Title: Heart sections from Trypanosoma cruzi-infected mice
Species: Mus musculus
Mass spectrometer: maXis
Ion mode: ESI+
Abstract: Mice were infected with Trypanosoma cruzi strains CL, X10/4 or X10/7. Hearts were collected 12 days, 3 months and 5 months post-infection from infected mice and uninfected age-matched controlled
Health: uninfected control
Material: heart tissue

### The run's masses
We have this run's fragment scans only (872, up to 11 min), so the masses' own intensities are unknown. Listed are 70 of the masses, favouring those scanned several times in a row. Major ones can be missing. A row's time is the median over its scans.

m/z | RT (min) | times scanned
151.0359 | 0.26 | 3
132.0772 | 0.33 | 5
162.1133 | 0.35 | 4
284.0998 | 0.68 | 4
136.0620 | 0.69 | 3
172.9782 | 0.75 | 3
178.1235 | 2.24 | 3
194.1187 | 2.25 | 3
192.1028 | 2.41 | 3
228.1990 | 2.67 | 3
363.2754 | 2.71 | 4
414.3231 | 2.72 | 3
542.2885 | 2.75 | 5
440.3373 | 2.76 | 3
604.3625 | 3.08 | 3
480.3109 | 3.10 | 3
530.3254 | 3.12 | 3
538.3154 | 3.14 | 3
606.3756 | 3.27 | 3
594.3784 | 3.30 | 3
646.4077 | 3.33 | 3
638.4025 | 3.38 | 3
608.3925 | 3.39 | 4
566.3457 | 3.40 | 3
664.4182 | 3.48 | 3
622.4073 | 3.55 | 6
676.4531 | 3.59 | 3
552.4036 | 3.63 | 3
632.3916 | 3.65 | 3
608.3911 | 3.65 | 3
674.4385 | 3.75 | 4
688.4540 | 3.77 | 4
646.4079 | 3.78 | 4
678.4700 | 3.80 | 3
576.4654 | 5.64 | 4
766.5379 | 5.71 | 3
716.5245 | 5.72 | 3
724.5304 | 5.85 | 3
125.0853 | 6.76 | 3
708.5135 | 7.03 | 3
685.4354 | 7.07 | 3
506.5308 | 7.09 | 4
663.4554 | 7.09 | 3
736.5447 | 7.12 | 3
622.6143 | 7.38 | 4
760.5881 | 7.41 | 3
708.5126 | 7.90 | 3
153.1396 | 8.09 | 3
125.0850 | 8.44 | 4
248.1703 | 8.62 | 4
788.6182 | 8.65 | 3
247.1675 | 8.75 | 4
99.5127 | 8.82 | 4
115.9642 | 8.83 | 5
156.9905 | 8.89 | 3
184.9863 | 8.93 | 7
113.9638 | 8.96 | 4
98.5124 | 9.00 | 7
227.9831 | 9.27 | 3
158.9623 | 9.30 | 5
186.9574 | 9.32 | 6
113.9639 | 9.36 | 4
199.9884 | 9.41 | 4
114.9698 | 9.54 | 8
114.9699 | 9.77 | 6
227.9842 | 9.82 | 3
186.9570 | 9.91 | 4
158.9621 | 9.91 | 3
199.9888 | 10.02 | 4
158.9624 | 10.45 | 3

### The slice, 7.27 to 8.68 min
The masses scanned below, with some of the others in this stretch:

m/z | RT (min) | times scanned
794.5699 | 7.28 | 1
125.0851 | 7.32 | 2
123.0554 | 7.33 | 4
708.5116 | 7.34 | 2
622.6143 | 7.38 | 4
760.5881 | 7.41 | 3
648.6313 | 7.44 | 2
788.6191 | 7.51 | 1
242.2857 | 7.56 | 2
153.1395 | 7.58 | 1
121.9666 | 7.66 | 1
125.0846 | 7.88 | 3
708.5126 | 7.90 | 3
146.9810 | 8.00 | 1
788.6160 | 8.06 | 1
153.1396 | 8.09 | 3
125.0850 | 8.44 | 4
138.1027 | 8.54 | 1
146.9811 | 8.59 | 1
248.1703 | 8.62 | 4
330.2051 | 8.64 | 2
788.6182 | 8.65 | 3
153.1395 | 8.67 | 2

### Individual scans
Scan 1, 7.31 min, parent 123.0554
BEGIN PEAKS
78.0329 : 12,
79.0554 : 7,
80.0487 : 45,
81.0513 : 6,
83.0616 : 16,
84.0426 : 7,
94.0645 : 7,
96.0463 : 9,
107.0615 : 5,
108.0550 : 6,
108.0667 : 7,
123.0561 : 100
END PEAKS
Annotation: Likely Nicotinamide, NC(=O)c1cccnc1 (C6H6N2O, [M+H]+). Confidence 0.82. Likely class: Pyridines and derivatives.
Peaks:
  78.0329 C5H4N+ (CH3NO lost)
  80.0487 C5H6N+ (HNCO lost)
  84.0426 C4H6NO+ (C2HN lost)
  123.0561 C6H7N2O+ (precursor)
Candidates for C6H6N2O [M+H]+, with the chance of each:
  82% Nicotinamide, NC(=O)c1cccnc1
  18% something else

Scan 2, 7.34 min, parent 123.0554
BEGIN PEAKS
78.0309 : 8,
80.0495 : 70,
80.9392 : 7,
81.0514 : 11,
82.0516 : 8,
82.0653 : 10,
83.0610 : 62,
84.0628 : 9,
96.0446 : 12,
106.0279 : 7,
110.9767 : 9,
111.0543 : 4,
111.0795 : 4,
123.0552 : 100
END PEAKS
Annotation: Likely Nicotinamide, NC(=O)c1cccnc1 (C6H6N2O, [M+H]+). Confidence 0.85. Likely class: Pyridines and derivatives.
Peaks:
  80.0495 C5H6N+ (HNCO lost)
  96.0446 C5H6NO+ (HCN lost)
  106.0279 C6H4NO+ (NH3 lost)
  123.0552 C6H7N2O+ (precursor)
Candidates for C6H6N2O [M+H]+, with the chance of each:
  85% Nicotinamide, NC(=O)c1cccnc1
  6% Isonicotinamide, NC(=O)c1ccncc1
  9% something else

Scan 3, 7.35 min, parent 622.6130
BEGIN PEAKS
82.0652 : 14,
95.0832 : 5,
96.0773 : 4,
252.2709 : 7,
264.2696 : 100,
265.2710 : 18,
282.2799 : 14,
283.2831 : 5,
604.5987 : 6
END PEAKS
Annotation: ceramide; Cer 18:1;O2/22:0; C40H79NO3; [M+H]+.
Peaks:
  82.0652 C5H8N+
  252.2709 C17H34N+
  264.2696 C18H34N+
  282.2799 C18H36NO+
  604.5987 C40H78NO2+ (H2O lost)

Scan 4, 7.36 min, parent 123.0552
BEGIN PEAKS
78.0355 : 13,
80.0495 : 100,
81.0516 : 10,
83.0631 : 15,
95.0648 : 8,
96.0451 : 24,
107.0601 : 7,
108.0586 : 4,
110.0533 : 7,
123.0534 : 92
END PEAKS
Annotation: Losses from the precursor: HCN to 96.0451, HNCO to 80.0495. Candidate ion formulas, none certain: C6H7N2O+, score 0.83. The first would be C6H6N2O as [M+H]+. Assuming C6H7N2O+: fragment formulas: 96.0451 C5H6NO+, 80.0495 C5H6N+, 78.0355 C5H4N+.

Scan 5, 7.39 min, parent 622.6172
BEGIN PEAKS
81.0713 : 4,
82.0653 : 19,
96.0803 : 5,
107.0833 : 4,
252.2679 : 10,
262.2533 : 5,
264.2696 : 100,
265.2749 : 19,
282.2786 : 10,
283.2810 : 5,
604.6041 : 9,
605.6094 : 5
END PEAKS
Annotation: Fragments are those of a ceramide. Mass fits Cer 18:1;O2/22:0, C40H79NO3, as [M+H]+.
Peaks:
  81.0713 C6H9+
  82.0653 C5H8N+
  96.0803 C6H10N+
  252.2679 C17H34N+
  262.2533 C18H32N+
  264.2696 C18H34N+
  282.2786 C18H36NO+
  604.6041 C40H78NO2+ (H2O lost)

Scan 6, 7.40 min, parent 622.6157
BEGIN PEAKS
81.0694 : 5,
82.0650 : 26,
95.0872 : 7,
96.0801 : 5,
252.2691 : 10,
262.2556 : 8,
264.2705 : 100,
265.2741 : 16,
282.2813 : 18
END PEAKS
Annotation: Lipid: Cer 18:1;O2/22:0 (C40H79NO3, [M+H]+).
Peaks:
  81.0694 C6H9+
  82.0650 C5H8N+
  95.0872 C7H11+
  96.0801 C6H10N+
  252.2691 C17H34N+
  262.2556 C18H32N+
  264.2705 C18H34N+
  282.2813 C18H36NO+

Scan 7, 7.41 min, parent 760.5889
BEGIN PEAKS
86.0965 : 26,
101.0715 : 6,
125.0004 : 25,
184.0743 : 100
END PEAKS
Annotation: PC 34:1, C42H82NO8P, [M+H]+; phosphatidylcholine by its class-specific fragments.
Peaks:
  86.0965 C5H12N+

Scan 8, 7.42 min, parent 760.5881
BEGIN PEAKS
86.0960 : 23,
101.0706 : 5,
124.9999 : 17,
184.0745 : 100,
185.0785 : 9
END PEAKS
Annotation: PC 34:1, C42H82NO8P, [M+H]+; phosphatidylcholine by its class-specific fragments.
Peaks:
  86.0960 C5H12N+

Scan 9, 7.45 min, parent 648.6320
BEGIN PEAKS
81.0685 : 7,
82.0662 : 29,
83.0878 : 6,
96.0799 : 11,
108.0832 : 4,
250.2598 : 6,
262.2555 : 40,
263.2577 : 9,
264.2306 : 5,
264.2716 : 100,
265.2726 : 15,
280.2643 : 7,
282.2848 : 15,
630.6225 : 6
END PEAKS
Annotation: Composition C42H82NO3+; not identified further. Much of the strong signal is not assigned to this ion.

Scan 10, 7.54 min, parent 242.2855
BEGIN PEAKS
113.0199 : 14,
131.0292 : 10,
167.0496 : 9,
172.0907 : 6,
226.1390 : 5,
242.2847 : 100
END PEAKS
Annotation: Ion formula probably C16H36N+.

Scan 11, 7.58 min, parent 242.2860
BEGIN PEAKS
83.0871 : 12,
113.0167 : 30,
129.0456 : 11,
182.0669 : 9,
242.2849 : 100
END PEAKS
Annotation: Composition C16H36N+; not identified further. This scan alone may not settle the call.

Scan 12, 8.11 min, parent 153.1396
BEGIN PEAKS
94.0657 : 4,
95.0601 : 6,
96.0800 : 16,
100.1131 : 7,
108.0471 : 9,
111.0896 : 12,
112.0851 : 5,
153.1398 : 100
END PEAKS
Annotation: Composition C9H17N2+; not identified further. Confidence 0.99.
Peaks:
  94.0657 C6H8N+ (C3H9N lost)
  95.0601 C5H7N2+ (C4H10 lost)
  96.0800 C6H10N+ (C3H7N lost)
  100.1131 C6H14N+ (C3H3N lost)
  153.1398 C9H17N2+ (precursor)

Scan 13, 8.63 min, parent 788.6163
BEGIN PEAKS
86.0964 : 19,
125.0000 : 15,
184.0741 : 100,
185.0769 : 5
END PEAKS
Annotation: phosphatidylcholine; PC 36:1; C44H86NO8P; [M+H]+.
Peaks:
  86.0964 C5H12N+

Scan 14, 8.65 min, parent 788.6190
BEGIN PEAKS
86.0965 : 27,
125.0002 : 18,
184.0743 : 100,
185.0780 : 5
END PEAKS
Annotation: phosphatidylcholine; PC 36:1; C44H86NO8P; [M+H]+. Only the total of carbons and double bonds is known.
Peaks:
  86.0965 C5H12N+

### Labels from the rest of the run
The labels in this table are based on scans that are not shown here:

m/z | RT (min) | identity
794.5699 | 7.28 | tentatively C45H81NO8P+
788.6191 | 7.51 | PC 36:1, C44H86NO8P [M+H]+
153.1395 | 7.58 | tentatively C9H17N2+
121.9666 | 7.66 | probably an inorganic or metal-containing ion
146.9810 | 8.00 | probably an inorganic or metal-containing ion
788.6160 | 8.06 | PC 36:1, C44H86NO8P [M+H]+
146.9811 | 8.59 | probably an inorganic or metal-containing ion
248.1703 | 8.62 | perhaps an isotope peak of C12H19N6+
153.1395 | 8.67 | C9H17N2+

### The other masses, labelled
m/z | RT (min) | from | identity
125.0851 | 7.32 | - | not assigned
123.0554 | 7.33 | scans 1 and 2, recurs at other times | likely Nicotinamide, C6H6N2O [M+H]+ (perhaps background, or a peak's tail)
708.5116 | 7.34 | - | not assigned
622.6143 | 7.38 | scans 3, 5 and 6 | Cer 18:1;O2/22:0, C40H79NO3 [M+H]+
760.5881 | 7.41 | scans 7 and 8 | PC 34:1, C42H82NO8P [M+H]+
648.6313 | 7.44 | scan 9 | probably C42H82NO3+ (the spectrum may be mixed)
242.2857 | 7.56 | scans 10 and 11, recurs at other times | tentatively C16H36N+ (perhaps background, or a peak's tail)
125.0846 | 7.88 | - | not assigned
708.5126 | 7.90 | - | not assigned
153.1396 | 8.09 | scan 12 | C9H17N2+
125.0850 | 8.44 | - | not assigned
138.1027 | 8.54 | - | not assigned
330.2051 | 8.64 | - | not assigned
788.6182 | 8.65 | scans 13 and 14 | PC 36:1, C44H86NO8P [M+H]+